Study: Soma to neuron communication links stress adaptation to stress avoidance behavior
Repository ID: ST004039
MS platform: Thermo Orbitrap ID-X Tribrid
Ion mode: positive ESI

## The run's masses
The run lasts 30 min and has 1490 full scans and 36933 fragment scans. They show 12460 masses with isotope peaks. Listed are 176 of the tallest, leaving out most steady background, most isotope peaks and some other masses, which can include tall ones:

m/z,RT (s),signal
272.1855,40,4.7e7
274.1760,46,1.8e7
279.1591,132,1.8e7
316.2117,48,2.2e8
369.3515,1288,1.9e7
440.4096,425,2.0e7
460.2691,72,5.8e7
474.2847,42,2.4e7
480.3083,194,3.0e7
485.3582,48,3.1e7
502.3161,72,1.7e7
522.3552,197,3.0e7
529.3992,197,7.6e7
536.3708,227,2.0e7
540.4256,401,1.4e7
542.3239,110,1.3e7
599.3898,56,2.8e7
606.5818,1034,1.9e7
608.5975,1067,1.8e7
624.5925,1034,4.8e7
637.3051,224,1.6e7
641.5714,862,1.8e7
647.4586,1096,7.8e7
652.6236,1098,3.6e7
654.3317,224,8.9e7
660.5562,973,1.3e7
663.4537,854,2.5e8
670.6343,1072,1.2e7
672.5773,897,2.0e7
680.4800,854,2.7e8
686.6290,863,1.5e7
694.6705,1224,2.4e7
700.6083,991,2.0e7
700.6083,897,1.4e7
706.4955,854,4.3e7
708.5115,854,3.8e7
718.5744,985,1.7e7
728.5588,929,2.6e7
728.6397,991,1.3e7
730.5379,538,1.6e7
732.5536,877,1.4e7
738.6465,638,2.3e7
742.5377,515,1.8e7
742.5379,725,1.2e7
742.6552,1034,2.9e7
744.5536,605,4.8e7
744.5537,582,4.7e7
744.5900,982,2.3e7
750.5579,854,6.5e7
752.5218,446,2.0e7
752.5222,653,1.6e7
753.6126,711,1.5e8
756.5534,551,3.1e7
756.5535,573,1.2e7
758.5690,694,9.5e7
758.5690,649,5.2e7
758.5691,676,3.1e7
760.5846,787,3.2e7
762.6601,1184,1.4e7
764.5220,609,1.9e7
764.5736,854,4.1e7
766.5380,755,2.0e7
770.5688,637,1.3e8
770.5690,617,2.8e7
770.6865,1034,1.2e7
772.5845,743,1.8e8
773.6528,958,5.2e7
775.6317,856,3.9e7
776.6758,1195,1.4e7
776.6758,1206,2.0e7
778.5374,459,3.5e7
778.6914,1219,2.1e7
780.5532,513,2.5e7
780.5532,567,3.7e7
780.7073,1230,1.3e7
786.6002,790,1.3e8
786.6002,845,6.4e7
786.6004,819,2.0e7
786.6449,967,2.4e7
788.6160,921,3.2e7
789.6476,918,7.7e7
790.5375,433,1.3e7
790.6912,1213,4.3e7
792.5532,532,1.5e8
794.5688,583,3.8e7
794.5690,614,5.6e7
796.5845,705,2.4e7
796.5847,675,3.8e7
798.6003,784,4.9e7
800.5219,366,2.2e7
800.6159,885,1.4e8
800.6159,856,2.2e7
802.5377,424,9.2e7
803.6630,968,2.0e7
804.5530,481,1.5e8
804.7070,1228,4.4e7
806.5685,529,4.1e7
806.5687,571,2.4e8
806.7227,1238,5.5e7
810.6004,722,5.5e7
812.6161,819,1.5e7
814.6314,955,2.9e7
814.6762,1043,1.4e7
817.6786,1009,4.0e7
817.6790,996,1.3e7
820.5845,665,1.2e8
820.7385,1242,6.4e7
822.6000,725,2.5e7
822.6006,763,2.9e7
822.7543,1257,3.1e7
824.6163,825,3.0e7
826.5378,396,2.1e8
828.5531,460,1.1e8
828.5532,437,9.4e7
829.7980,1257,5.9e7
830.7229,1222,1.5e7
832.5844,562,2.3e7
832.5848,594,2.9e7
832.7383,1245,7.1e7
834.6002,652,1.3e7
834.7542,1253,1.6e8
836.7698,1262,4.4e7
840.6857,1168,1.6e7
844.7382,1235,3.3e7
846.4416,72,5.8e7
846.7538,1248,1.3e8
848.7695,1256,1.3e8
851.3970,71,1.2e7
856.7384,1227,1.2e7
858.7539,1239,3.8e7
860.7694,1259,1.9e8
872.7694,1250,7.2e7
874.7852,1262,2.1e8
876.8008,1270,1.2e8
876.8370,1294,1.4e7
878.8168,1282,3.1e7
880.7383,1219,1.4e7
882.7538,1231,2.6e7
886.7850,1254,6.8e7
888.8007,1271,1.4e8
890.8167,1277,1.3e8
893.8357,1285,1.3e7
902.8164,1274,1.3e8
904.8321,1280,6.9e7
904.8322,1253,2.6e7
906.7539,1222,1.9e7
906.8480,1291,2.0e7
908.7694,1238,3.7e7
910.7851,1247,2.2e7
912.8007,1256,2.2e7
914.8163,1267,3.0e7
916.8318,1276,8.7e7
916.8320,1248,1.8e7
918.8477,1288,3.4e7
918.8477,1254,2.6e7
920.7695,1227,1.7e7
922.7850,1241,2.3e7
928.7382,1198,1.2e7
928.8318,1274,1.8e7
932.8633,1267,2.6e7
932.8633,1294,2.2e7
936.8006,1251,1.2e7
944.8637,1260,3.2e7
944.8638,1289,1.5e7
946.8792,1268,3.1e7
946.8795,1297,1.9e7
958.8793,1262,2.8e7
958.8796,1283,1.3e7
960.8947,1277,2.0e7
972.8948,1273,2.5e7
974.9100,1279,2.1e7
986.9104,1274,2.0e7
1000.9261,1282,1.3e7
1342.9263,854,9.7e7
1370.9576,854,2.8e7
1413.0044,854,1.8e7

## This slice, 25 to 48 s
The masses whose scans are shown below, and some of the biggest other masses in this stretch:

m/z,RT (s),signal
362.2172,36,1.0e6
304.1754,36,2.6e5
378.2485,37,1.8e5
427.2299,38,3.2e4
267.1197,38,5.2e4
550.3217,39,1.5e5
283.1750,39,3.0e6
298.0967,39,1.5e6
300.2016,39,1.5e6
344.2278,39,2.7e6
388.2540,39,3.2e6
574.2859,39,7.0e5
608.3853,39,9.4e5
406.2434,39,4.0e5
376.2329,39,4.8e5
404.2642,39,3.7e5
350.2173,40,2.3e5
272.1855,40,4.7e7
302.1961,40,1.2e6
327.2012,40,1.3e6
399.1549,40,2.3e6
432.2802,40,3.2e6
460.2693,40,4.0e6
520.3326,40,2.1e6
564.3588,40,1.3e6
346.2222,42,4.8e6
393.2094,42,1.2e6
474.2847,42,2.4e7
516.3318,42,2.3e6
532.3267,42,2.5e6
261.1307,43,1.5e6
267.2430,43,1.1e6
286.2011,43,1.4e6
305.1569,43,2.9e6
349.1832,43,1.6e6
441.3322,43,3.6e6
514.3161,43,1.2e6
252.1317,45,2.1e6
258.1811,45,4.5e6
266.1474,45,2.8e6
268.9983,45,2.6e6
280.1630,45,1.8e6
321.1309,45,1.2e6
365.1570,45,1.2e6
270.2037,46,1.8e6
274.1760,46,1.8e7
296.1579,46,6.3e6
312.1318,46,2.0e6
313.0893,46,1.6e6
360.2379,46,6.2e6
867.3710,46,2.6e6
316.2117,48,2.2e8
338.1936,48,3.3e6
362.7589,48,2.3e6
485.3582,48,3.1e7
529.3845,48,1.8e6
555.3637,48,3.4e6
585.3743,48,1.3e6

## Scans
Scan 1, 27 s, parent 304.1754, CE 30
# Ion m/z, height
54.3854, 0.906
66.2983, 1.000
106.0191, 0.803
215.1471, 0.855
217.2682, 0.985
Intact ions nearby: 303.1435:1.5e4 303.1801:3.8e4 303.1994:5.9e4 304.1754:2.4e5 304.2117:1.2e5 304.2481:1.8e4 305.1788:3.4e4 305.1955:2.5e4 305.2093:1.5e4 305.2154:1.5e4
Best ion formula, uncertain: C14H26NO6+. This scan alone may not settle the call. Much of the strong signal is not assigned to this ion.

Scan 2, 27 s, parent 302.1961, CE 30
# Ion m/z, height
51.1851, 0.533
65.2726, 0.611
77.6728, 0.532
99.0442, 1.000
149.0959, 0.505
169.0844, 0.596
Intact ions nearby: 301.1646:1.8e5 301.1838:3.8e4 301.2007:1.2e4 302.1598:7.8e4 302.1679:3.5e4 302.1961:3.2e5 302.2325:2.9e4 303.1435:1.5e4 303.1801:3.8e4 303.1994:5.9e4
Ion formula C15H28NO5+; adduct and structure open.

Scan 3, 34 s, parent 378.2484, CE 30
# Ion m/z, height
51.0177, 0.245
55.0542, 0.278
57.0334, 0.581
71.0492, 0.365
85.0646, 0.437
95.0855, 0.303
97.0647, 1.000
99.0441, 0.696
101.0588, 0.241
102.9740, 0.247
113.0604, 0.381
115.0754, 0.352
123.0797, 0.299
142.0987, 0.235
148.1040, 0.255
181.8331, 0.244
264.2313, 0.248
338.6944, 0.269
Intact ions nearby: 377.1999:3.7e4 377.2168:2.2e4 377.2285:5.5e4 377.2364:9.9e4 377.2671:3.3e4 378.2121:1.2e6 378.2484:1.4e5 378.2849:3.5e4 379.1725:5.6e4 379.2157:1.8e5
Ion formula C18H36NO7+; adduct and structure open. Confidence 0.98.
Fragment ions:
- 55.0542 = C4H7+
- 57.0334 = C3H5O+
- 71.0492 = C4H7O+
- 85.0646 = C5H9O+
- 95.0855 = C7H11+
- 97.0647 = C6H9O+
- 99.0441 = C5H7O2+
- 101.0588 = C5H9O2+
- 113.0604 = C6H9O2+
- 115.0754 = C6H11O2+
- 123.0797 = C8H11O+
- 264.2313 = C17H30NO+

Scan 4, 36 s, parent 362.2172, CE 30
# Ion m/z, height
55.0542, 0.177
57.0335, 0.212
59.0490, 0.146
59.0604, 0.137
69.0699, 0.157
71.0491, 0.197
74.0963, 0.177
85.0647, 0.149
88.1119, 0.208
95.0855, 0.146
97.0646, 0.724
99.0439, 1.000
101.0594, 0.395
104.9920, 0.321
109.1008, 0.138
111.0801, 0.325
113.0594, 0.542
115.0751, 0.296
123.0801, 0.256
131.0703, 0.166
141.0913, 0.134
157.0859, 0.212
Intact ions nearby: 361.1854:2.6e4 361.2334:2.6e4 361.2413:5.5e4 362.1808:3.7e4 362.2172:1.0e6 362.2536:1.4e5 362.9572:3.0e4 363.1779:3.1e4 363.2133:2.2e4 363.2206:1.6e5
Ion formula C17H32NO7+; adduct and structure open. Confidence 0.98.
Fragment ions:
- 55.0542 = C4H7+
- 57.0335 = C3H5O+
- 59.0490 = C3H7O+
- 69.0699 = C5H9+
- 71.0491 = C4H7O+
- 85.0647 = C5H9O+
- 95.0855 = C7H11+
- 97.0646 = C6H9O+
- 99.0439 = C5H7O2+
- 101.0594 = C5H9O2+
- 109.1008 = C8H13+
- 111.0801 = C7H11O+
- 113.0594 = C6H9O2+
- 115.0751 = C6H11O2+
- 123.0801 = C8H11O+
- 131.0703 = C6H11O3+
- 141.0913 = C8H13O2+
- 157.0859 = C8H13O3+

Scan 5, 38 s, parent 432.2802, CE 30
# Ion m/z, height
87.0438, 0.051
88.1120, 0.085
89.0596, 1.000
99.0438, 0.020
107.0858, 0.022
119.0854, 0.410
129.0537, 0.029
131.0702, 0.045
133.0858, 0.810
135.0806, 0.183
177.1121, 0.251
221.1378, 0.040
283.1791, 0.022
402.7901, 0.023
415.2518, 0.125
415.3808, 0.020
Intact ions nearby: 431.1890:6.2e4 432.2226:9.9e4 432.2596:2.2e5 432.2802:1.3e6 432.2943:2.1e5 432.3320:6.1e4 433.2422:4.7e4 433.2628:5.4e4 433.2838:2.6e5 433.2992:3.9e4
C18H38O10, seen as [M+NH4]+; assigned to Nonaethylene glycol, OCCOCCOCCOCCOCCOCCOCCOCCOCCO. Confidence 0.91. Likely class: Organooxygen compounds.
Possible structures for C18H38O10 [M+NH4]+ (probability):
- Nonaethylene glycol, OCCOCCOCCOCCOCCOCCOCCOCCOCCO, p=0.91
- none of these, p=0.09
Fragment ions:
- 87.0438 = C4H7O2+
- 89.0596 = C4H9O2+ from *CCOCCO
- 119.0854 = C9H11+
- 131.0702 = C6H11O3+
- 133.0858 = C6H13O3+ from *CCOCCOCCO
- 135.0806 = C9H11O+
- 177.1121 = C8H17O4+ from *CCOCCOCCOCCO

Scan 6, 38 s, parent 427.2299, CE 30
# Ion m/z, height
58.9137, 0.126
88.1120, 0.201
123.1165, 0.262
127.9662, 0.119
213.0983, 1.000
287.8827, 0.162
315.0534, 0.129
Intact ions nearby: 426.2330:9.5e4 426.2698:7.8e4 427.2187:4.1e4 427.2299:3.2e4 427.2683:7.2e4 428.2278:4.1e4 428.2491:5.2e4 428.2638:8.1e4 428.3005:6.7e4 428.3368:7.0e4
Low-mass fragments fit 123.1165 C9H15+, 88.1120 C5H14N+. The spectrum may be mixed.

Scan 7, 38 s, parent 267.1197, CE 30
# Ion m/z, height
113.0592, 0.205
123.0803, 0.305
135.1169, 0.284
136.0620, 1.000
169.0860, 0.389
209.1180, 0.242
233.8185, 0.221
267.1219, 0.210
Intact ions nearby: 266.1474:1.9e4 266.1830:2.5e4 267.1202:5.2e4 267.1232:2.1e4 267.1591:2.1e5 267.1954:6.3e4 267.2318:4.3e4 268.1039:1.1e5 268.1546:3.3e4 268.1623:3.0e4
Candidate ion formulas, none certain: C10H15N6O3+, score 0.30. Low-mass fragments fit 169.0860 C9H13O3+, 136.0620 C5H6N5+, 135.1169 C10H15+, 123.0803 C8H11O+, 113.0592 C6H9O2+. The spectrum may be mixed.

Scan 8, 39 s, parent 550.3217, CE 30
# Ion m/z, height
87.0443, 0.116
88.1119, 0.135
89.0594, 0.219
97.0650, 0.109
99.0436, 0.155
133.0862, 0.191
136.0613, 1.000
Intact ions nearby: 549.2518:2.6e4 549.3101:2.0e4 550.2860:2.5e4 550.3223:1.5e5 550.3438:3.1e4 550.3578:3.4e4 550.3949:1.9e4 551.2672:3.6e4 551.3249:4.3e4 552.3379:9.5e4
Low-mass fragments fit 136.0613 C5H6N5+, 133.0862 C6H13O3+, 99.0436 C5H7O2+, 97.0650 C6H9O+, 89.0594 C4H9O2+, 88.1119 C5H14N+, 87.0443 C4H7O2+.

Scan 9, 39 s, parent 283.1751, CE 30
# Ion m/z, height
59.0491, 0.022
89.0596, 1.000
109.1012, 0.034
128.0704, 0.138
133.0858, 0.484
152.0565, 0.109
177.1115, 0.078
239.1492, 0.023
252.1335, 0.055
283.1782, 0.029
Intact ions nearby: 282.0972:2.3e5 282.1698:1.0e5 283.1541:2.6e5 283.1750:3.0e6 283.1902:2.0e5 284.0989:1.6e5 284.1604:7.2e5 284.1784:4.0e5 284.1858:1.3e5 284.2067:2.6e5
Ion formula C12H27O7+; adduct and structure open. Confidence 1.00. Likely class: Organooxygen compounds.
Fragment ions:
- 89.0596 = C4H9O2+
- 133.0858 = C6H13O3+
- 177.1115 = C8H17O4+

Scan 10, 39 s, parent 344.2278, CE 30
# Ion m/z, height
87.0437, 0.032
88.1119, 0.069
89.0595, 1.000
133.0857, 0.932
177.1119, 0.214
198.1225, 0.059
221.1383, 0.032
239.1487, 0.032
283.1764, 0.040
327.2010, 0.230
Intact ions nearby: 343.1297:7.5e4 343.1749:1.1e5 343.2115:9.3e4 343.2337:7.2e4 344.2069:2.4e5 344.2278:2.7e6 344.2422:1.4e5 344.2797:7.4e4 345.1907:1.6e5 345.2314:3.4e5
C14H30O8, seen as [M+NH4]+; assigned to heptaethylene glycol, OCCOCCOCCOCCOCCOCCOCCO. Confidence 0.95. Likely class: Organooxygen compounds.
Possible structures for C14H30O8 [M+NH4]+ (probability):
- heptaethylene glycol, OCCOCCOCCOCCOCCOCCOCCO, p=0.95
- none of these, p=0.05
Fragment ions:
- 89.0595 = C4H9O2+ from *CCOCCO
- 133.0857 = C6H13O3+ from *CCOCCOCCO
- 177.1119 = C8H17O4+ from *CCOCCOCCOCCO
- 327.2010 = C14H31O8+ (NH3 lost)

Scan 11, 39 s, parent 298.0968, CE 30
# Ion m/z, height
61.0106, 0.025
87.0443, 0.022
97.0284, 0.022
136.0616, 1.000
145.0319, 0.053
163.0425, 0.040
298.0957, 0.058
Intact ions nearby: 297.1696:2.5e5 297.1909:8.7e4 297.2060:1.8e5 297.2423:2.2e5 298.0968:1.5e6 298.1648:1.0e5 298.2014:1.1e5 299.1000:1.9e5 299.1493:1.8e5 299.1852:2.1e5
[M+H]+, C11H15N5O3S, c1(N)ncnc2c1ncn2C1OC(CSC)C(O)C1O, 5'-methylthioadenosine [level 2].
Fragment ions:
- 61.0106 = C2H5S+
- 97.0284 = C5H5O2+
- 136.0616 = C5H6N5+ protonated adenine
- 145.0319 = C6H9O2S+
- 163.0425 = C6H11O3S+ from *C1OC(CSC)C(O)C1O
- 298.0957 = C11H16N5O3S+ precursor

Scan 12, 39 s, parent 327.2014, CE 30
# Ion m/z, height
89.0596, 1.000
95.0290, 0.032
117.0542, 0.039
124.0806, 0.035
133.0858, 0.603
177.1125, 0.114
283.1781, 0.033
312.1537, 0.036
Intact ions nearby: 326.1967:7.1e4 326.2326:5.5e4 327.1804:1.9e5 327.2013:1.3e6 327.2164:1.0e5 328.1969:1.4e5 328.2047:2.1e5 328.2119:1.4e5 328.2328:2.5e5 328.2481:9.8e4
Elutes with scan 10, and together they fit one molecule, C14H30O8, as [M+NH4]+ there and [M+H]+ here. C14H30O8, seen as [M+H]+; assigned to heptaethylene glycol, OCCOCCOCCOCCOCCOCCOCCO. Confidence 0.97. Likely class: Organooxygen compounds.
Possible structures for C14H30O8 [M+H]+ (probability):
- heptaethylene glycol, OCCOCCOCCOCCOCCOCCOCCO, p=0.97
- none of these, p=0.03
Fragment ions:
- 89.0596 = C4H9O2+ from *CCOCCO
- 133.0858 = C6H13O3+ from *CCOCCOCCO
- 177.1125 = C8H17O4+ from *CCOCCOCCOCCO

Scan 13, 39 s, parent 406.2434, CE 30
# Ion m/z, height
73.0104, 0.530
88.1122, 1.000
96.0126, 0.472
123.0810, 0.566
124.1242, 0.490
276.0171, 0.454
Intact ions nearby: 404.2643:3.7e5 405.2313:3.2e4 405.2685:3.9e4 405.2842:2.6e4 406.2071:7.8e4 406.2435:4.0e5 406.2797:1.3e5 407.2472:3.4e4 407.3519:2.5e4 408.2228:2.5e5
Best ion formula, uncertain: C19H36NO8+. This scan alone may not settle the call. Confidence 0.75.
Fragment ions:
- 123.0810 = C8H11O+

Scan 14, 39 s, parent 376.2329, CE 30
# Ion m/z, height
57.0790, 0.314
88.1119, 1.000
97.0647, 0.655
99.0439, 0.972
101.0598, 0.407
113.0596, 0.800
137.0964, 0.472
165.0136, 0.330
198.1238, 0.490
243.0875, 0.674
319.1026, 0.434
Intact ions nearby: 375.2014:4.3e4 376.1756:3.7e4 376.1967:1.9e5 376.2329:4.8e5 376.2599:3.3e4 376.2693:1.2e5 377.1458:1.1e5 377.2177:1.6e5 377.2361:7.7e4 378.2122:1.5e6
Best ion formula, uncertain: C18H34NO7+. This scan alone may not settle the call. Confidence 0.80.
Fragment ions:
- 88.1119 = C5H14N+
- 97.0647 = C6H9O+
- 99.0439 = C5H7O2+
- 101.0598 = C5H9O2+
- 113.0596 = C6H9O2+
- 137.0964 = C9H13O+

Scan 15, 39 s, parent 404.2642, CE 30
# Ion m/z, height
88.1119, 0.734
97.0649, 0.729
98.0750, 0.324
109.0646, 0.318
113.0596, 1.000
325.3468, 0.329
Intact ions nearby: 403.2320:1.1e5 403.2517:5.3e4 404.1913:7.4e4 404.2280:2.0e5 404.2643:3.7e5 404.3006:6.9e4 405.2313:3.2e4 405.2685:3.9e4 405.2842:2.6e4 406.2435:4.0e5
Best ion formula, uncertain: C20H38NO7+. This scan alone may not settle the call. Confidence 0.84.
Fragment ions:
- 88.1119 = C5H14N+
- 97.0649 = C6H9O+
- 109.0646 = C7H9O+
- 113.0596 = C6H9O2+

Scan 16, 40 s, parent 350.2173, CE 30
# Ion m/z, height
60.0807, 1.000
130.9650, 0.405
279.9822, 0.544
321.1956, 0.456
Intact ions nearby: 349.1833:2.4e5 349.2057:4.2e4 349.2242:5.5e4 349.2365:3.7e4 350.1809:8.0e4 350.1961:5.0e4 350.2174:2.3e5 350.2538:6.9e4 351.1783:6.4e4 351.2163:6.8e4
Best ion formula, uncertain: C16H32NO7+. This scan alone may not settle the call.

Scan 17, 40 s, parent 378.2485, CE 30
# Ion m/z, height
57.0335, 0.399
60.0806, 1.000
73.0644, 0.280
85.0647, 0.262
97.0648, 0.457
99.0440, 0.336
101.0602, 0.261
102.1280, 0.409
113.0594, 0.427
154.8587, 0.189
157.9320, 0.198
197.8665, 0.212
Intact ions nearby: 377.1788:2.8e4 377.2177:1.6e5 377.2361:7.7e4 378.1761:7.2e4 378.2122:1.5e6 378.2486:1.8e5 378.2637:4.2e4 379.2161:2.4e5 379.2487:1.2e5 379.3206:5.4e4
Low-mass fragments fit 113.0594 C6H9O2+, 102.1280 C6H16N+, 99.0440 C5H7O2+, 97.0648 C6H9O+, 85.0647 C5H9O+, 73.0644 C4H9O+, 60.0806 C3H10N+, 57.0335 C3H5O+. The spectrum may be mixed.

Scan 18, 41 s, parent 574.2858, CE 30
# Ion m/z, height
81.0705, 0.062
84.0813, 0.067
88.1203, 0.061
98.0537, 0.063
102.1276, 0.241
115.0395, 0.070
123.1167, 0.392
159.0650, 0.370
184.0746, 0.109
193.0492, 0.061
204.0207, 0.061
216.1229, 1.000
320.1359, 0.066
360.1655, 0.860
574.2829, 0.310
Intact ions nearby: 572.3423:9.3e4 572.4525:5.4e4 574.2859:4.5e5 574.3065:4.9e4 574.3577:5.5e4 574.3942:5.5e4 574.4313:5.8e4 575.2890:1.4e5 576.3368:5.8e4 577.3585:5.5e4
Best ion formula, uncertain: C27H44NO12+. Confidence 0.78.
Fragment ions:
- 81.0705 = C6H9+
- 84.0813 = C5H10N+
- 102.1276 = C6H16N+
- 115.0395 = C5H7O3+
- 123.1167 = C9H15+
- 159.0650 = C7H11O4+
- 184.0746 = C12H10NO+
- 193.0492 = C10H9O4+
- 216.1229 = C10H18NO4+
- 360.1655 = C16H26NO8+
- 574.2829 = C27H44NO12+ precursor

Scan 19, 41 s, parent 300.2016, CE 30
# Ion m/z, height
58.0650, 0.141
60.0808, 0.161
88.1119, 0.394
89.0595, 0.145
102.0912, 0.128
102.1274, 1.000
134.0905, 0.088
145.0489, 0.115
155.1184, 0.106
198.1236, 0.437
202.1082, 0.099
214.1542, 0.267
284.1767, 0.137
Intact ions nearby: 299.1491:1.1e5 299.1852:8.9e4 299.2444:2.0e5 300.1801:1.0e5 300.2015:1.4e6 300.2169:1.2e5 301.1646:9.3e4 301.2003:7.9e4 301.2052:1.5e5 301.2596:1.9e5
Ion formula C12H30NO7+; adduct and structure open. Confidence 0.98. Likely class: Organooxygen compounds. This scan alone may not settle the call.
Fragment ions:
- 89.0595 = C4H9O2+
- 145.0489 = C6H9O4+

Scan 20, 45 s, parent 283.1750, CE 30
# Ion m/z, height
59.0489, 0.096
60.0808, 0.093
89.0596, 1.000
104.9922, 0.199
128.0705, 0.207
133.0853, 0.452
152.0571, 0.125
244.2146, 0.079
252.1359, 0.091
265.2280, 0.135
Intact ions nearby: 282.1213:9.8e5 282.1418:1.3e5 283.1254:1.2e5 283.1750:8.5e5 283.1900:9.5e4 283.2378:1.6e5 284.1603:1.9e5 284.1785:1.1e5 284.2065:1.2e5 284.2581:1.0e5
Tentatively Hexaethylene glycol, OCCOCCOCCOCCOCCOCCO (C12H26O7, [M+H]+). Confidence 0.62. Likely class: Organooxygen compounds.
Possible structures for C12H26O7 [M+H]+ (probability):
- Hexaethylene glycol, OCCOCCOCCOCCOCCOCCO, p=0.62
- none of these, p=0.38
Fragment ions:
- 59.0489 = C3H7O+
- 89.0596 = C4H9O2+
- 133.0853 = C6H13O3+

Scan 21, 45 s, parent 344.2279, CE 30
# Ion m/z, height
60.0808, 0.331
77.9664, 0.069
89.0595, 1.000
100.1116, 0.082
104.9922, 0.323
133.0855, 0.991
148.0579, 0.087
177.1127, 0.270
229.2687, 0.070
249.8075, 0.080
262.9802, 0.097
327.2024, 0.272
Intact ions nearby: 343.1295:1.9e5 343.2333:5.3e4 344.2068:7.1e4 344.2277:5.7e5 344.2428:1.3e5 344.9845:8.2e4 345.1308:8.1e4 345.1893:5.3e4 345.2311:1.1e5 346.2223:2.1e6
Ion formula C14H34NO8+; adduct and structure open. Confidence 1.00.
Fragment ions:
- 89.0595 = C4H9O2+
- 133.0855 = C6H13O3+
- 177.1127 = C8H17O4+

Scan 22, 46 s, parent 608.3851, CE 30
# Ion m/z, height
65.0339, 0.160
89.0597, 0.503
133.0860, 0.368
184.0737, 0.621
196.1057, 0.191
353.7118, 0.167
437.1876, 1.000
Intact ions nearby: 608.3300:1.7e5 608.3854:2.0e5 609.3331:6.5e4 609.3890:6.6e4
Low-mass fragments fit 133.0860 C6H13O3+, 89.0597 C4H9O2+.

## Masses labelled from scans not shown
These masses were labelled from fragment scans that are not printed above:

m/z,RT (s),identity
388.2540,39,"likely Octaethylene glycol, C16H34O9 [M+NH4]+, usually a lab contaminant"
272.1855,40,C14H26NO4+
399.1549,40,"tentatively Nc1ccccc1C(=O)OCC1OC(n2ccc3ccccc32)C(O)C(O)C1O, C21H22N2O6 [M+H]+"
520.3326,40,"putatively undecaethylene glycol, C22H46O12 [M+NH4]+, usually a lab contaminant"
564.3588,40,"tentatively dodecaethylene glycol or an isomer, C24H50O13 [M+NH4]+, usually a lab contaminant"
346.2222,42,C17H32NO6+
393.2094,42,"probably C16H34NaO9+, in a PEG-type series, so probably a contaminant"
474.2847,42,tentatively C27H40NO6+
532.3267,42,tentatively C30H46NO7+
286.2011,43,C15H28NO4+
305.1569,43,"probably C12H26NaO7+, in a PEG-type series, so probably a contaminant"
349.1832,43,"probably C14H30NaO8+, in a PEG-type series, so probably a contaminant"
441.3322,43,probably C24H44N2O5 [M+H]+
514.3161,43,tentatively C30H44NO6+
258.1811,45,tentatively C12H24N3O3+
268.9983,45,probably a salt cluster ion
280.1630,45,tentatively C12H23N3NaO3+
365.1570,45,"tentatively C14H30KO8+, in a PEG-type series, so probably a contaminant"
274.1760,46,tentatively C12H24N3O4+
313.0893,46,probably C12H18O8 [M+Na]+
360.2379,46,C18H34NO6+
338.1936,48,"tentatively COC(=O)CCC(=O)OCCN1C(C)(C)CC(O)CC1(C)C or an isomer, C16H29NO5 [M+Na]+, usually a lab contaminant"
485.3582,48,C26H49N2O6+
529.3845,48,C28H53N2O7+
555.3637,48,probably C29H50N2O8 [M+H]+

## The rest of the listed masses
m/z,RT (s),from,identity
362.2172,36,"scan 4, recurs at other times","C17H32NO7+ (perhaps background, or a peak's tail)"
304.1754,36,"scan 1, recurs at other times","tentatively C14H26NO6+ (the spectrum may be mixed) (perhaps background, or a peak's tail)"
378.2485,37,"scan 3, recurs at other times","C18H36NO7+ (perhaps background, or a peak's tail)"
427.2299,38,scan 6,unassigned
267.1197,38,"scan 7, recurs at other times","unassigned (perhaps background, or a peak's tail)"
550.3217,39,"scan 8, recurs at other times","unassigned (perhaps background, or a peak's tail)"
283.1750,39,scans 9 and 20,"tentatively Hexaethylene glycol, C12H26O7 [M+H]+, usually a lab contaminant"
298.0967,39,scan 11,"putatively 5'-methylthioadenosine, C11H15N5O3S [M+H]+"
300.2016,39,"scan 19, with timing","probably [M+NH4]+ of the molecule that gives 283.1750 (tentatively Hexaethylene glycol), usually a lab contaminant"
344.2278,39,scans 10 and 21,"heptaethylene glycol, C14H30O8 [M+NH4]+, usually a lab contaminant"
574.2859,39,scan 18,tentatively C27H44NO12+
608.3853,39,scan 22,unassigned
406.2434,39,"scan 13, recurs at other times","tentatively C19H36NO8+ (perhaps background, or a peak's tail)"
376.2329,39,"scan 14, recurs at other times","tentatively C18H34NO7+ (perhaps background, or a peak's tail)"
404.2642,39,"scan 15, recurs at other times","tentatively C20H38NO7+ (perhaps background, or a peak's tail)"
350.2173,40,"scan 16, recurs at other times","tentatively C16H32NO7+ (perhaps background, or a peak's tail)"
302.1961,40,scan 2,probably C15H28NO5+
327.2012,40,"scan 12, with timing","probably [M+H]+ of the molecule that gives 344.2278 (heptaethylene glycol), usually a lab contaminant"
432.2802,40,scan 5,"Nonaethylene glycol, C18H38O10 [M+NH4]+, usually a lab contaminant"
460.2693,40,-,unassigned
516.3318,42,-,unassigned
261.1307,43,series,"likely an ethoxylated polymer, in a series with steps of C2H4O"
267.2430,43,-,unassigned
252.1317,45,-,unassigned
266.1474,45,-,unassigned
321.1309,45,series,"likely an ethoxylated polymer, in a series with steps of C2H4O"
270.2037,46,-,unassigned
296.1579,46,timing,probably [M+Na]+ of the molecule that gives 274.1760 (tentatively C12H23N3O4)
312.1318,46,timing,probably [M+K]+ of the molecule that gives 274.1760 (tentatively C12H23N3O4)
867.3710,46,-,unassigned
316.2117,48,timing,"probably [M+H]+ of the molecule that gives 338.1936 (tentatively COC(=O)CCC(=O)OCCN1C(C)(C)CC(O)CC1(C)C or an isomer), usually a lab contaminant"
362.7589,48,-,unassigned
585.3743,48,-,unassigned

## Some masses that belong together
- At 39 s, 2 masses probably come from one molecule, heptaethylene glycol (C14H30O8), usually a lab contaminant: 344.2278 [M+NH4]+ and 327.2012 [M+H]+.
- At 39 s, 2 masses probably come from one molecule, tentatively Hexaethylene glycol (C12H26O7), usually a lab contaminant: 283.1750 [M+H]+ and 300.2016 [M+NH4]+.
- At 46 s, 3 masses probably come from one molecule, C12H23N3O4: 274.1760 [M+H]+, 296.1579 [M+Na]+ and 312.1318 [M+K]+.
- At 48 s, 2 masses probably come from one molecule, tentatively COC(=O)CCC(=O)OCCN1C(C)(C)CC(O)CC1(C)C or an isomer (C16H29NO5), usually a lab contaminant: 338.1936 [M+Na]+ and 316.2117 [M+H]+.